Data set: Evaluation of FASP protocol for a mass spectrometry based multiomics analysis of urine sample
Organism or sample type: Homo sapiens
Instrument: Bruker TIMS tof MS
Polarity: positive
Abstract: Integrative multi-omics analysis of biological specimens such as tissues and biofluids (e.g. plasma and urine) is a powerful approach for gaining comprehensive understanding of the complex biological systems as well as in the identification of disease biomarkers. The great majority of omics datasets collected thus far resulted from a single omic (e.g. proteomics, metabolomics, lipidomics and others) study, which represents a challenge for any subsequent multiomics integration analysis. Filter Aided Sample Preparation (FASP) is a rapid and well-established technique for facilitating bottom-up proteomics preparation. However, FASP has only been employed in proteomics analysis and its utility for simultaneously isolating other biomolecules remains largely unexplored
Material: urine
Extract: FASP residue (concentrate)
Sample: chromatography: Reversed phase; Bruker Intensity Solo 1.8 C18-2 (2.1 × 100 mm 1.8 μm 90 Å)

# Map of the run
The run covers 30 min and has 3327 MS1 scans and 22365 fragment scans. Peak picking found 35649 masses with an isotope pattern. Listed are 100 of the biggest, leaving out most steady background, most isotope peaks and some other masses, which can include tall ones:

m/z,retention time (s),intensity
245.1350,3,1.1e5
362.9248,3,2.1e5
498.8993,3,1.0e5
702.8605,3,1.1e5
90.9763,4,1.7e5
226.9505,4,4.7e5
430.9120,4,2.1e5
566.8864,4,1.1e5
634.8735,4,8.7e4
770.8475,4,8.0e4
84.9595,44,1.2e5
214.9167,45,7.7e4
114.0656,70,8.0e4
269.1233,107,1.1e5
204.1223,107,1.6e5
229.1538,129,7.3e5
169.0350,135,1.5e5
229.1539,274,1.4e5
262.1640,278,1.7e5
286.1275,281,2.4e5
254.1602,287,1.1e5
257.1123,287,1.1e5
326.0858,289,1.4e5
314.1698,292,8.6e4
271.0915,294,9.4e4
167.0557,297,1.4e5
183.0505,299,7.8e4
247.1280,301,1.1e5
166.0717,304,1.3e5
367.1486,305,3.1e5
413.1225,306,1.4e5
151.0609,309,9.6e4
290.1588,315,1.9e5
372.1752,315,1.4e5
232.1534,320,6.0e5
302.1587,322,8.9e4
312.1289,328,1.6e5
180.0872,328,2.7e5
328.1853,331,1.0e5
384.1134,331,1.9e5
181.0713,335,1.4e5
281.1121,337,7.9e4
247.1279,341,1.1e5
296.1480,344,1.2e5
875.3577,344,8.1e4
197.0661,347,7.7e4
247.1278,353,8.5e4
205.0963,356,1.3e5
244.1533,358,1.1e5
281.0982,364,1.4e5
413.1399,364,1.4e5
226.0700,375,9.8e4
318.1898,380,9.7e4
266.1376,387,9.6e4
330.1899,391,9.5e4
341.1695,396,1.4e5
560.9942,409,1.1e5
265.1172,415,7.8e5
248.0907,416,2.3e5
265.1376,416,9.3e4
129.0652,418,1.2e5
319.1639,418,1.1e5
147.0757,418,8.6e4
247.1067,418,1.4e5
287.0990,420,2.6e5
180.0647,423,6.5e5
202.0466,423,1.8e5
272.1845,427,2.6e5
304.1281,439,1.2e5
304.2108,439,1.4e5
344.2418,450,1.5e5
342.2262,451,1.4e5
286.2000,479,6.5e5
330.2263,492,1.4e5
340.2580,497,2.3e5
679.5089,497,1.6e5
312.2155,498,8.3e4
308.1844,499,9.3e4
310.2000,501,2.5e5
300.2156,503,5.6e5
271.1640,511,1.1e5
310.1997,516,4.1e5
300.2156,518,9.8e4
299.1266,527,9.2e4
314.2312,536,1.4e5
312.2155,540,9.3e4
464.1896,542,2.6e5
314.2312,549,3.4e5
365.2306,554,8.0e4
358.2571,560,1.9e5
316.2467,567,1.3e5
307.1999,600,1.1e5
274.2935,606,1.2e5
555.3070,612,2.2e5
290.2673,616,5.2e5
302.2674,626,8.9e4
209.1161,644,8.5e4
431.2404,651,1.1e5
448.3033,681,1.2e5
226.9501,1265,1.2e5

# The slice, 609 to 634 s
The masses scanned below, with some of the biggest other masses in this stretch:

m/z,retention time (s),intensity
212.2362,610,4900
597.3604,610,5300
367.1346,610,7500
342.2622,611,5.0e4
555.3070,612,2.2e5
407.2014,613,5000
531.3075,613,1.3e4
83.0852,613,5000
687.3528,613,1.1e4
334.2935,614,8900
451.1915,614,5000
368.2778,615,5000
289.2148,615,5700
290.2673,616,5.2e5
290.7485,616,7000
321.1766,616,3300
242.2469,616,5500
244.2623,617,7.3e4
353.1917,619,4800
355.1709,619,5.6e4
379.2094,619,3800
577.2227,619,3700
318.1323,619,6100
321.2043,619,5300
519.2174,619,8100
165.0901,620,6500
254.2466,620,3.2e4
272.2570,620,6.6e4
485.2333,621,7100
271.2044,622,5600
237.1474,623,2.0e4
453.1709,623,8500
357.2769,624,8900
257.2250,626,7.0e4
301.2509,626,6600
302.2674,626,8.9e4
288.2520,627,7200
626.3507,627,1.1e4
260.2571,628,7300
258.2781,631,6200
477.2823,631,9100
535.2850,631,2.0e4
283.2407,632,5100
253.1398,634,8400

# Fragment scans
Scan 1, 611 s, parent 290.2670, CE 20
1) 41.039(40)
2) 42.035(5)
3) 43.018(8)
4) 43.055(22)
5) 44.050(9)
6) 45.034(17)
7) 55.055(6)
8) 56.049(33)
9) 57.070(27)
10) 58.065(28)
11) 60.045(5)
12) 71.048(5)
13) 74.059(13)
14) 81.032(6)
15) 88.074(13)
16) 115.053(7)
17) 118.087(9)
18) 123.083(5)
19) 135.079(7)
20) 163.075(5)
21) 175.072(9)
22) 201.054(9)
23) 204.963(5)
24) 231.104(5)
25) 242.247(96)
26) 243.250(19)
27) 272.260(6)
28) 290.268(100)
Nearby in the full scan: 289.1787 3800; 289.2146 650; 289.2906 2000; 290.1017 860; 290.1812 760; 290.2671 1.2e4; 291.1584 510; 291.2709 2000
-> Ion formula C16H36NO3+; adduct and structure open. Likely class: Organonitrogen compounds.
Chance of each structure for C16H35NO3 [M+H]+:
  N,N-bis(2-hydroxyethyl)dodecan-1-amine oxide, CCCCCCCCCCCC[N+]([O-])(CCO)CCO (51%)
  none of these (49%)
Assigned peaks:
  290.268: C16H36NO3+ precursor
  242.247: C15H32NO+ loss of CH4O2
  118.087: C5H12NO2+ loss of C11H24O
  74.059: C3H8NO+
  60.045: C2H6NO+
  58.065: C3H8N+
  57.070: C4H9+
  56.049: C3H6N+
  45.034: C2H5O+
  44.050: C2H6N+
  43.018: C2H3O+
  41.039: C3H5+

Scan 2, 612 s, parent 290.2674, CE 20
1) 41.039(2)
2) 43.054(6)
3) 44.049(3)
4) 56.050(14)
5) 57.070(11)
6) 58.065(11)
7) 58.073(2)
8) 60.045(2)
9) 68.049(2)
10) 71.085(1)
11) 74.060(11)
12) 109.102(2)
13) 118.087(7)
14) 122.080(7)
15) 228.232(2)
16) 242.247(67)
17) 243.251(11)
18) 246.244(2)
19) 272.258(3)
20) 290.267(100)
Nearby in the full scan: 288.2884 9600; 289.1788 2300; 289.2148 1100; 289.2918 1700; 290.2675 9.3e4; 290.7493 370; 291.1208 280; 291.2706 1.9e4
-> Ion formula C16H36NO3+; adduct and structure open.
Assigned peaks:
  290.267: C16H36NO3+ precursor
  242.247: C15H32NO+ loss of CH4O2
  122.080: C4H12NO3+ loss of C12H24
  118.087: C5H12NO2+ loss of C11H24O
  74.060: C3H8NO+
  58.065: C3H8N+
  57.070: C4H9+
  56.050: C3H6N+
  44.049: C2H6N+
  43.054: C3H7+

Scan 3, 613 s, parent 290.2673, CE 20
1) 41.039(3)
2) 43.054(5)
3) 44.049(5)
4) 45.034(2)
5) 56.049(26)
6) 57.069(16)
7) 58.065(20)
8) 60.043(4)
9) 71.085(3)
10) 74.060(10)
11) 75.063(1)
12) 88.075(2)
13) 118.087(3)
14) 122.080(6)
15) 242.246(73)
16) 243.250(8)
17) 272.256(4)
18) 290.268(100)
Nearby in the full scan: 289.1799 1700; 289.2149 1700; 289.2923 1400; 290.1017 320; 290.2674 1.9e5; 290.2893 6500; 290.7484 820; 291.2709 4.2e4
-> Ion formula C16H36NO3+; adduct and structure open. Likely class: Organonitrogen compounds.
Assigned peaks:
  290.268: C16H36NO3+ precursor
  242.246: C15H32NO+ loss of CH4O2
  122.080: C4H12NO3+ loss of C12H24
  74.060: C3H8NO+
  60.043: C2H6NO+
  58.065: C3H8N+
  57.069: C4H9+
  56.049: C3H6N+
  44.049: C2H6N+
  43.054: C3H7+

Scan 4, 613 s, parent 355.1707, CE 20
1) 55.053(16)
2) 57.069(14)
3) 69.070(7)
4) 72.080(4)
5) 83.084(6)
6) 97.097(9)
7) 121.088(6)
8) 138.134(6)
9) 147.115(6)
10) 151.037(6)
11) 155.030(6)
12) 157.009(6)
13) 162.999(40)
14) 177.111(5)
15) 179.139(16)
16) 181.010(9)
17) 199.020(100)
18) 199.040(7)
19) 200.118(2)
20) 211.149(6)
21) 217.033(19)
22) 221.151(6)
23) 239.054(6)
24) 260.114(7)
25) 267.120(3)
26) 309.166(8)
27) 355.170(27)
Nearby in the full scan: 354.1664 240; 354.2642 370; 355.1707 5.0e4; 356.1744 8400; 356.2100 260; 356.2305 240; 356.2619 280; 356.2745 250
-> Ion C16H28NaO7+, likely [M+Na]+ of C16H28O7; structure open. Likely class: Organooxygen compounds.
Chance of each structure for C16H28O7 [M+Na]+:
  CC1CCC(C(C)C)C(OC2OC(C(=O)O)C(O)C(O)C2O)C1 (42%)
  none of these (58%)
Assigned peaks:
  355.170: C16H28NaO7+ precursor
  309.166: C15H26NaO5+ loss of CH2O2
  199.020: C6H8NaO6+ loss of C10H20O
  181.010: C6H6NaO5+ loss of C10H22O2
  179.139: C10H20NaO+ loss of C6H8O6
  177.111: C8H17O4+ loss of C8H11NaO3
  157.009: C4H6NaO5+ loss of C12H22O2
  151.037: C6H8NaO3+
  69.070: C5H9+

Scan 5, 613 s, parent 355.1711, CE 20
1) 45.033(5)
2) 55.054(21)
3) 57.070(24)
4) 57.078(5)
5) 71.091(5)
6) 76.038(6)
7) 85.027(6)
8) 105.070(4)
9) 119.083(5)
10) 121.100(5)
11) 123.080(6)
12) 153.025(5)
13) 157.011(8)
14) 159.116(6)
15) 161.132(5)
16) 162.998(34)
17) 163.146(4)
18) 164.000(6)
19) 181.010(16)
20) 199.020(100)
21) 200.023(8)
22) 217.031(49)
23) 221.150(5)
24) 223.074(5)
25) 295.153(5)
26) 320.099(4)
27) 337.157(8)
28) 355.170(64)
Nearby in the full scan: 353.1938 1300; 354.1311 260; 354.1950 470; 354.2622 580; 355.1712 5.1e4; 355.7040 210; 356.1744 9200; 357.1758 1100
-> Ion C16H28NaO7+, likely [M+Na]+ of C16H28O7; structure open. Likely class: Organooxygen compounds.
Chance of each structure for C16H28O7 [M+Na]+:
  CC1CCC(C(C)C)C(OC2OC(C(=O)O)C(O)C(O)C2O)C1 (42%)
  none of these (58%)
Assigned peaks:
  355.170: C16H28NaO7+ precursor
  295.153: C16H23O5+
  221.150: C12H22NaO2+ loss of C4H6O5
  217.031: C6H10NaO7+ loss of C10H18
  199.020: C6H8NaO6+ loss of C10H20O
  181.010: C6H6NaO5+ loss of C10H22O2
  161.132: C12H17+
  159.116: C12H15+
  123.080: C8H11O+
  121.100: C9H13+
  105.070: C8H9+
  85.027: C4H5O2+
  57.070: C4H9+
  55.054: C4H7+
  45.033: C2H5O+

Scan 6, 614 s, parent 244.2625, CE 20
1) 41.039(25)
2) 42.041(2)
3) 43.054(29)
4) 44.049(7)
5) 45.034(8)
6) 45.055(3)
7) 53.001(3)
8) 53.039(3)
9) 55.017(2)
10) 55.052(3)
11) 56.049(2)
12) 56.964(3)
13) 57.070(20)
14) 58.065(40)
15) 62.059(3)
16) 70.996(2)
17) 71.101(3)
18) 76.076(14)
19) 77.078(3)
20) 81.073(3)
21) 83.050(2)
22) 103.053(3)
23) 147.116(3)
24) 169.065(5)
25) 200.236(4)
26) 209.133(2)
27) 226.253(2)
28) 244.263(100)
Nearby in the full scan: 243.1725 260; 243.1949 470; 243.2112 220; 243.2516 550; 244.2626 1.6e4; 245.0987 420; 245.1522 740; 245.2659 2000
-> Ion formula C15H34NO+; adduct and structure open.
Chance of each structure:
  dodecyl-(hydroxymethyl)-dimethylazanium, CCCCCCCCCCCC[N+](C)(C)CO as [M]+ (6%)
  2-[dodecyl(methyl)amino]ethanol, CCCCCCCCCCCCN(C)CCO as [M+H]+ (6%)
  laurixamine, CCCCCCCCCCCCOCCCN as [M+H]+ (3%)
  none of these (85%)
Assigned peaks:
  244.263: C15H34NO+ precursor
  226.253: C15H32N+ loss of H2O
  200.236: C13H30N+ loss of C2H4O
  76.076: C3H10NO+ loss of C12H24
  62.059: C2H8NO+ loss of C13H26
  58.065: C3H8N+ loss of C12H26O
  57.070: C4H9+ loss of C11H25NO
  56.049: C3H6N+
  53.039: C4H5+
  45.034: C2H5O+ loss of C13H29N
  44.049: C2H6N+
  43.054: C3H7+
  41.039: C3H5+

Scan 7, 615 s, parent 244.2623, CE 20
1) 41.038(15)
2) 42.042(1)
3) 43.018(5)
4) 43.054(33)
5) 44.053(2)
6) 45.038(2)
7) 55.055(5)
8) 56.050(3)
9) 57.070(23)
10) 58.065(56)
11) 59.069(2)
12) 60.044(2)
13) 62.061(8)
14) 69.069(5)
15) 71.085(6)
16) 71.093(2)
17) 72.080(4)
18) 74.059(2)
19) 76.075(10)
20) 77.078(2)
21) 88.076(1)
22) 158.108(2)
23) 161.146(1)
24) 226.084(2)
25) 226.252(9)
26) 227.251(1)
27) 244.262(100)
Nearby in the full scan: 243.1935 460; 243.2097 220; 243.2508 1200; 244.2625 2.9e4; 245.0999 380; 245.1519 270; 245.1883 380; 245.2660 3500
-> Ion formula C15H34NO+; adduct and structure open. This scan alone may not settle the call.
Chance of each structure:
  dodecyl-(hydroxymethyl)-dimethylazanium, CCCCCCCCCCCC[N+](C)(C)CO as [M]+ (6%)
  2-[dodecyl(methyl)amino]ethanol, CCCCCCCCCCCCN(C)CCO as [M+H]+ (5%)
  laurixamine, CCCCCCCCCCCCOCCCN as [M+H]+ (3%)
  none of these (86%)
Assigned peaks:
  244.262: C15H34NO+ precursor
  226.252: C15H32N+ loss of H2O
  76.075: C3H10NO+ loss of C12H24
  74.059: C3H8NO+ loss of C12H26
  72.080: C4H10N+ loss of C11H24O
  71.085: C5H11+ loss of C10H23NO
  69.069: C5H9+
  62.061: C2H8NO+ loss of C13H26
  58.065: C3H8N+ loss of C12H26O
  57.070: C4H9+ loss of C11H25NO
  56.050: C3H6N+
  55.055: C4H7+
  43.054: C3H7+
  43.018: C2H3O+
  41.038: C3H5+

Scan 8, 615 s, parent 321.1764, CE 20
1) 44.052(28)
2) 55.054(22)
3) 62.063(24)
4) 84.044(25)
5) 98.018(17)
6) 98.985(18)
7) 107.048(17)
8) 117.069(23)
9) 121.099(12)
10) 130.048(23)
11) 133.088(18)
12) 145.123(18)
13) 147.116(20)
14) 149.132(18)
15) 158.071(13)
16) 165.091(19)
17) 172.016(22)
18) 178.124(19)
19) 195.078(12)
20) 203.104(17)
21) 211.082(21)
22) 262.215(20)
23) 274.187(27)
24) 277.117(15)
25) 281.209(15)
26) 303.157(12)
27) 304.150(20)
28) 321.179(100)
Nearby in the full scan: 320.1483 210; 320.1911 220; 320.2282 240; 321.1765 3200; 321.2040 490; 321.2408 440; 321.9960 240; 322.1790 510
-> Ion formula probably C15H26N2NaO4+. This ion alone may not settle the call.
Assigned peaks:
  321.179: C15H26N2NaO4+ precursor
  304.150: C15H23NNaO4+ loss of NH3
  211.082: C10H13NO4+•
  203.104: C11H16NaO2+ loss of C4H10N2O2
  165.091: C10H13O2+ loss of C5H13N2NaO2
  158.071: C9H11NaO+•
  149.132: C11H17+ loss of C4H9N2NaO4
  147.116: C11H15+ loss of C4H11N2NaO4
  130.048: C5H8NO3+ loss of C10H18NNaO
  117.069: C9H9+
  107.048: C7H7O+
  84.044: C4H6NO+
  55.054: C4H7+

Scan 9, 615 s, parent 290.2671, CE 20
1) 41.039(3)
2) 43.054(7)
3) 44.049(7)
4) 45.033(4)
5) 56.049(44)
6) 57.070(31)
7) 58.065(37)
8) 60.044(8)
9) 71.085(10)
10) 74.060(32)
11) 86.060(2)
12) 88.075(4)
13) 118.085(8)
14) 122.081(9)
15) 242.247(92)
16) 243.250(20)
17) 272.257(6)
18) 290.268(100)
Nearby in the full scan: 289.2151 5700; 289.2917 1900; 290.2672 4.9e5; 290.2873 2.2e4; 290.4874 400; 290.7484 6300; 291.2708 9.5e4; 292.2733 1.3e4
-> Ion C16H36NO3+, likely [M+H]+ of C16H35NO3; structure open. Likely class: Organonitrogen compounds.
Chance of each structure for C16H35NO3 [M+H]+:
  N,N-bis(2-hydroxyethyl)dodecan-1-amine oxide, CCCCCCCCCCCC[N+]([O-])(CCO)CCO (49%)
  none of these (51%)
Assigned peaks:
  290.268: C16H36NO3+ precursor
  272.257: C16H34NO2+ loss of H2O
  242.247: C15H32NO+ loss of CH4O2
  122.081: C4H12NO3+ loss of C12H24
  118.085: C5H12NO2+ loss of C11H24O
  88.075: C4H10NO+
  74.060: C3H8NO+
  71.085: C5H11+
  60.044: C2H6NO+
  58.065: C3H8N+
  57.070: C4H9+
  56.049: C3H6N+
  45.033: C2H5O+
  44.049: C2H6N+
  43.054: C3H7+

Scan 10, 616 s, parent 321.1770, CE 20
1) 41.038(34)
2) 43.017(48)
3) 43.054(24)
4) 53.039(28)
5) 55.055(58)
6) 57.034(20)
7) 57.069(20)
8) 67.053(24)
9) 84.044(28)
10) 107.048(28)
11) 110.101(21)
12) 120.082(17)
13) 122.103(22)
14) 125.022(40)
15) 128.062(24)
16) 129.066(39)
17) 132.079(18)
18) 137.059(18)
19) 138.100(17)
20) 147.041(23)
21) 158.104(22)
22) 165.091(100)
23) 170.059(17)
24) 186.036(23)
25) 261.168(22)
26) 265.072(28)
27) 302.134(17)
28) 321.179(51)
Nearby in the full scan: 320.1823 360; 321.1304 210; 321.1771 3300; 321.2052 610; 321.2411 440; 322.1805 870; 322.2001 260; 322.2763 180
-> By mass alone: 165.091 C10H13O2+, 129.066 C5H9N2O2+, 84.044 C4H6NO+, 57.069 C4H9+, 43.054 C3H7+, 43.017 C2H3O+, 41.038 C3H5+. Commonly read as 84.044 (glutamate or glutamine fragment), though other structures fit.

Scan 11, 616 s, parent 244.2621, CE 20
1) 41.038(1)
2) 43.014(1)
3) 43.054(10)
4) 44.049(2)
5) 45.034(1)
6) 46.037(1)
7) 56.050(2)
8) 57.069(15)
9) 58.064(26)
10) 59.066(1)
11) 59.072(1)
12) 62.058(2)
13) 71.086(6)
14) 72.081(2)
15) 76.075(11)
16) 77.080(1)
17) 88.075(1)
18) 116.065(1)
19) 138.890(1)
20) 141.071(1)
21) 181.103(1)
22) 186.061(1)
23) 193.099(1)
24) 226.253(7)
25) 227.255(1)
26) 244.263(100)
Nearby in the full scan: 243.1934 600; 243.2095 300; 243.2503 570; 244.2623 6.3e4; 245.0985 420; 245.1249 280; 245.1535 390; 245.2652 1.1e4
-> Ion C15H34NO+, likely [M+H]+ of C15H33NO; structure open. Likely class: Organonitrogen compounds.
Chance of each structure for C15H33NO [M+H]+:
  2-[dodecyl(methyl)amino]ethanol, CCCCCCCCCCCCN(C)CCO (16%)
  none of these (84%)
Assigned peaks:
  244.263: C15H34NO+ precursor
  226.253: C15H32N+ loss of H2O
  76.075: C3H10NO+ loss of C12H24
  72.081: C4H10N+ loss of C11H24O
  71.086: C5H11+ loss of C10H23NO
  58.064: C3H8N+ loss of C12H26O
  57.069: C4H9+ loss of C11H25NO
  56.050: C3H6N+
  44.049: C2H6N+
  43.054: C3H7+
  41.038: C3H5+

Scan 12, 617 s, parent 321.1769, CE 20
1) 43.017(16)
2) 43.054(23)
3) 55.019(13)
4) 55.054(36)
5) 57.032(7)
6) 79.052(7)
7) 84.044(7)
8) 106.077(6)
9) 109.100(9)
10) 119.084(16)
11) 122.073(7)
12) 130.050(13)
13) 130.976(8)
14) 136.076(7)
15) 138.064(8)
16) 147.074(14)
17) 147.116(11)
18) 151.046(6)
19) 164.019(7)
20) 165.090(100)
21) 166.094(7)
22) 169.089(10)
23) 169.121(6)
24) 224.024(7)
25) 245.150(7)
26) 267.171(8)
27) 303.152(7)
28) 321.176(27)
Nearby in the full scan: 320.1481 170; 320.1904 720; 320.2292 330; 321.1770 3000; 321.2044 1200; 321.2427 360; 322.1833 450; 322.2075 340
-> Ion formula probably C15H26N2NaO4+. This ion alone may not settle the call.
Assigned peaks:
  321.176: C15H26N2NaO4+ precursor
  169.121: C10H17O2+ loss of C5H9N2NaO2
  169.089: C12H11N+•
  165.090: C10H13O2+ loss of C5H13N2NaO2
  147.116: C11H15+ loss of C4H11N2NaO4
  130.050: C6H7N2Na+•
  109.100: C8H13+
  84.044: C4H6NO+
  57.032: C3H5O+
  55.054: C4H7+
  43.054: C3H7+
  43.017: C2H3O+

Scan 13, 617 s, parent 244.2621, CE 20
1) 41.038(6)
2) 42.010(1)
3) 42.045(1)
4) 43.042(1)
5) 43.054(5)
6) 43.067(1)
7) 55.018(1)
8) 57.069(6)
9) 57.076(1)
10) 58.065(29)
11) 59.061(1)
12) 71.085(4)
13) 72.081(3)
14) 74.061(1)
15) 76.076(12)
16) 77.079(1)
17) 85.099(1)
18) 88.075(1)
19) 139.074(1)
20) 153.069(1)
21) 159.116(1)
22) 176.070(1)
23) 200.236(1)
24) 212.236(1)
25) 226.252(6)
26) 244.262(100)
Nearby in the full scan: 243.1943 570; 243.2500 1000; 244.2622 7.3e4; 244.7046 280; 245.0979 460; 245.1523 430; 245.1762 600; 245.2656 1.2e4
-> Ion C15H34NO+, likely [M+H]+ of C15H33NO; structure open. Likely class: Organonitrogen compounds.
Chance of each structure for C15H33NO [M+H]+:
  2-[dodecyl(methyl)amino]ethanol, CCCCCCCCCCCCN(C)CCO (16%)
  none of these (84%)
Assigned peaks:
  244.262: C15H34NO+ precursor
  226.252: C15H32N+ loss of H2O
  76.076: C3H10NO+ loss of C12H24
  72.081: C4H10N+ loss of C11H24O
  71.085: C5H11+ loss of C10H23NO
  58.065: C3H8N+ loss of C12H26O
  57.069: C4H9+ loss of C11H25NO
  43.054: C3H7+
  41.038: C3H5+

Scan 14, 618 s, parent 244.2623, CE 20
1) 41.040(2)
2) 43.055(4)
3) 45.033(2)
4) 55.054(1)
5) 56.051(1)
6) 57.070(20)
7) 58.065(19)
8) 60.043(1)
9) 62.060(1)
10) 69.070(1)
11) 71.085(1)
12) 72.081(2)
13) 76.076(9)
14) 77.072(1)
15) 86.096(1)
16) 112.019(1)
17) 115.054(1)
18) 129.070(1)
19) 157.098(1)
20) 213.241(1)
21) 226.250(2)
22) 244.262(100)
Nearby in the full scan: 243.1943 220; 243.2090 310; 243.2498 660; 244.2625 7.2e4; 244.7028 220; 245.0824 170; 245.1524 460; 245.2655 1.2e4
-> Ion C15H34NO+, likely [M+H]+ of C15H33NO; structure open. Likely class: Organonitrogen compounds.
Chance of each structure for C15H33NO [M+H]+:
  2-[dodecyl(methyl)amino]ethanol, CCCCCCCCCCCCN(C)CCO (16%)
  none of these (84%)
Assigned peaks:
  244.262: C15H34NO+ precursor
  76.076: C3H10NO+ loss of C12H24
  72.081: C4H10N+ loss of C11H24O
  71.085: C5H11+ loss of C10H23NO
  62.060: C2H8NO+ loss of C13H26
  58.065: C3H8N+ loss of C12H26O
  57.070: C4H9+ loss of C11H25NO
  55.054: C4H7+
  45.033: C2H5O+ loss of C13H29N
  43.055: C3H7+

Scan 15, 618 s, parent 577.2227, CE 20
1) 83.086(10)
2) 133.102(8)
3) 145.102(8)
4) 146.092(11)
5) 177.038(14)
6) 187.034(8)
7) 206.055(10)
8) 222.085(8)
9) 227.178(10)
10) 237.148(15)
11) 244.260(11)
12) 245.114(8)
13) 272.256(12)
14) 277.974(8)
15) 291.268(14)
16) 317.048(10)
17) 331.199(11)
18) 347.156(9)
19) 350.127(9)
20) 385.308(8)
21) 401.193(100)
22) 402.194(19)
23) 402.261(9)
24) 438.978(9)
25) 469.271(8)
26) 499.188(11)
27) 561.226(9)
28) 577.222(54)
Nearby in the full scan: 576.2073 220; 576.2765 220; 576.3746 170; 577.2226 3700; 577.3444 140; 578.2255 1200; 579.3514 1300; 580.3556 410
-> Losses from the precursor: C6H8O6 to 401.193. By mass alone: 146.092 C5H12N3O2+, 83.086 C6H11+.

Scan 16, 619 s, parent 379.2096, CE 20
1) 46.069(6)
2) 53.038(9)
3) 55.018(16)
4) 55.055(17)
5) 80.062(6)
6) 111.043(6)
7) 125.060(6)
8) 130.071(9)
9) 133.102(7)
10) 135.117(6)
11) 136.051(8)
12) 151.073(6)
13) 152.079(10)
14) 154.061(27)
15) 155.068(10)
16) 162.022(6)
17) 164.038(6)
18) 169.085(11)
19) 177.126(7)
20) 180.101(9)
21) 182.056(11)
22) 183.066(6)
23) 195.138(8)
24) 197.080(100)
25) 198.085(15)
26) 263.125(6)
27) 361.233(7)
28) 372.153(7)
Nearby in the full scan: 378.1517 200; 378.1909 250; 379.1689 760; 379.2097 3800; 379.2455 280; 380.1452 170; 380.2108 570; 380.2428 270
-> Tentatively CCCCCCCCCC(=CC1=C(C)C(=O)C(OC)=C(OC)C1=O)C(=O)O (C21H30O6, [M+H]+). Likely class: Prenol lipids.
Chance of each structure for C21H30O6 [M+H]+:
  CCCCCCCCCC(=CC1=C(C)C(=O)C(OC)=C(OC)C1=O)C(=O)O (62%)
  none of these (38%)
Assigned peaks:
  197.080: C10H13O4+ loss of C11H18O2
  195.138: C12H19O2+ loss of C9H12O4
  182.056: C9H10O4+•
  177.126: C12H17O+
  169.085: C9H13O3+
  135.117: C10H15+
  125.060: C7H9O2+
  111.043: C6H7O2+
  55.055: C4H7+
  55.018: C3H3O+
  53.038: C4H5+

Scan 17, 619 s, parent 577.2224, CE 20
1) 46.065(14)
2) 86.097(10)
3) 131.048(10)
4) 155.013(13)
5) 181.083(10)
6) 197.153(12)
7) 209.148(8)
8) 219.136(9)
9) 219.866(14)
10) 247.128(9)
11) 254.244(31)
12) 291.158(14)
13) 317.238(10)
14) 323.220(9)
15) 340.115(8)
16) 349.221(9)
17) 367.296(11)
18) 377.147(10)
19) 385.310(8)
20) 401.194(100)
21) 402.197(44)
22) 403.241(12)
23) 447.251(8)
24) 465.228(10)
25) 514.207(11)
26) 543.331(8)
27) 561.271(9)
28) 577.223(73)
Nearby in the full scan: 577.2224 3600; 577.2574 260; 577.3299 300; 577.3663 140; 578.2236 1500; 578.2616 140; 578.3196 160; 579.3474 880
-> By mass alone: 86.097 C5H12N+, 46.065 C2H8N+.

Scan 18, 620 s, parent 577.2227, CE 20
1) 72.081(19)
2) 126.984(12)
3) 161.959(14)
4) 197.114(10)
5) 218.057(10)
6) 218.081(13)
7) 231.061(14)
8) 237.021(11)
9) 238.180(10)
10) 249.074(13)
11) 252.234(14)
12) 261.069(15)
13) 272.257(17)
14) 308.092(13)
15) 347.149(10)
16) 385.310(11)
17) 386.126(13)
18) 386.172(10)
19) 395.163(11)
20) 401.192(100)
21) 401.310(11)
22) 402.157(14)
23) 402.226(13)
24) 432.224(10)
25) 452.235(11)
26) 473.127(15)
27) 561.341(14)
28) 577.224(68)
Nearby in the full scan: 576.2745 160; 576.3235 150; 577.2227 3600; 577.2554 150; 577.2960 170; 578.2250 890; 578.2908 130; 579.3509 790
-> Losses from the precursor: C6H8O6 to 401.192. By mass alone: 72.081 C4H10N+.

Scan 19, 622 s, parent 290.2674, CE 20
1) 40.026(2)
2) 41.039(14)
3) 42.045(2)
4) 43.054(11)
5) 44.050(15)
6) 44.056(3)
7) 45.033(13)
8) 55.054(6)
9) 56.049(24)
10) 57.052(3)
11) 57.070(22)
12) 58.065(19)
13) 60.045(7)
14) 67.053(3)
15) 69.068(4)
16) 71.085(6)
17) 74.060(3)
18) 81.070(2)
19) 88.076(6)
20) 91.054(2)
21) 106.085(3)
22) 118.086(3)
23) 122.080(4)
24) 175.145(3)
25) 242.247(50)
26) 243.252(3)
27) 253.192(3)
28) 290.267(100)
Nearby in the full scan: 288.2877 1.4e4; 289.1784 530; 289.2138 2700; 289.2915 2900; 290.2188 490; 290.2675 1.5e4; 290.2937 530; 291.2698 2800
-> Ion formula C16H36NO3+; adduct and structure open.
Chance of each structure for C16H35NO3 [M+H]+:
  N,N-bis(2-hydroxyethyl)dodecan-1-amine oxide, CCCCCCCCCCCC[N+]([O-])(CCO)CCO (51%)
  none of these (49%)
Assigned peaks:
  290.267: C16H36NO3+ precursor
  242.247: C15H32NO+ loss of CH4O2
  118.086: C5H12NO2+ loss of C11H24O
  91.054: C7H7+
  88.076: C4H10NO+
  81.070: C6H9+
  74.060: C3H8NO+
  71.085: C5H11+
  60.045: C2H6NO+
  58.065: C3H8N+
  57.070: C4H9+
  56.049: C3H6N+
  55.054: C4H7+
  45.033: C2H5O+
  44.050: C2H6N+
  43.054: C3H7+
  41.039: C3H5+

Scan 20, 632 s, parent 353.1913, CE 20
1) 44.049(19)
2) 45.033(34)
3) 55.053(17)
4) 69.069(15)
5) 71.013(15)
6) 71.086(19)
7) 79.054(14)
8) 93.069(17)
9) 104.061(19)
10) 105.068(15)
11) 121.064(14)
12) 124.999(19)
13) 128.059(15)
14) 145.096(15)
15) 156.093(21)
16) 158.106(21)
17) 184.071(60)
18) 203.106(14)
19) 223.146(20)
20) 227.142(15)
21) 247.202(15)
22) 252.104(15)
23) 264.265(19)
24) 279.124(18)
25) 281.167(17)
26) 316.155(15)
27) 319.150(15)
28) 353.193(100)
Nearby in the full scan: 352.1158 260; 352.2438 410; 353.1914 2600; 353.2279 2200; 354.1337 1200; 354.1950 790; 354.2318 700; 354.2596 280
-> By mass alone: 145.096 C6H13N2O2+, 121.064 C8H9O+, 79.054 C6H7+, 71.013 C3H3O2+, 69.069 C5H9+, 45.033 C2H5O+, 44.049 C2H6N+. The spectrum may be mixed.

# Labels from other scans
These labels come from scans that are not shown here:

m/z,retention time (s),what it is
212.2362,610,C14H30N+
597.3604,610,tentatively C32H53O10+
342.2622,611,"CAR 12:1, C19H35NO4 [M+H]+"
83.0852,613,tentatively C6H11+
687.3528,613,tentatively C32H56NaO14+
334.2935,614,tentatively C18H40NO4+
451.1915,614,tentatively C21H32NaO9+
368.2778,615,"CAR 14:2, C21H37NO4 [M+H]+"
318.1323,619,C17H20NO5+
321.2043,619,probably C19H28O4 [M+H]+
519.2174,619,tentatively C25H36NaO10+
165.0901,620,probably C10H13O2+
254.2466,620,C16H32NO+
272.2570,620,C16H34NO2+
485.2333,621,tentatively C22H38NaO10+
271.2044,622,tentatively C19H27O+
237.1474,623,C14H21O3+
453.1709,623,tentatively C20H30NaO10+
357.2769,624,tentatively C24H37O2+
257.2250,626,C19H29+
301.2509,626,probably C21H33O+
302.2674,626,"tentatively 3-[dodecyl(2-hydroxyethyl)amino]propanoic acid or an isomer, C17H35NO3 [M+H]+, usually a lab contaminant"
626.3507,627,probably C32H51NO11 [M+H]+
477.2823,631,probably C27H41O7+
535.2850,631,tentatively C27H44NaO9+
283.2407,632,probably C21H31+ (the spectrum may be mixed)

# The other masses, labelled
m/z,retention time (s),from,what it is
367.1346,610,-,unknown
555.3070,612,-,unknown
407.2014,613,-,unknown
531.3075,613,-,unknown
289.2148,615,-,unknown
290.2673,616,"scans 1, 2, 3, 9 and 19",probably C16H35NO3 [M+H]+
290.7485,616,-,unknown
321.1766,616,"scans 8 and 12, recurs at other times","tentatively C15H26N2NaO4+ (perhaps background, or a peak's tail)"
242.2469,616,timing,probably an in-source fragment of the molecule that gives 290.2673 (C16H35NO3)
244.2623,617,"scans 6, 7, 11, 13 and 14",probably C15H33NO [M+H]+
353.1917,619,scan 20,unknown
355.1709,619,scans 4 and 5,probably C16H28O7 [M+Na]+
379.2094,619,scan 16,"tentatively CCCCCCCCCC(=CC1=C(C)C(=O)C(OC)=C(OC)C1=O)C(=O)O, C21H30O6 [M+H]+"
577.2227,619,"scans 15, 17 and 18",unknown
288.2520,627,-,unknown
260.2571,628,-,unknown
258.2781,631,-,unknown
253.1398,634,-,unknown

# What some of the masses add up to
- At 616 s, 2 masses probably come from one molecule, C16H35NO3: 290.2673 [M+H]+ and 242.2469 fragment.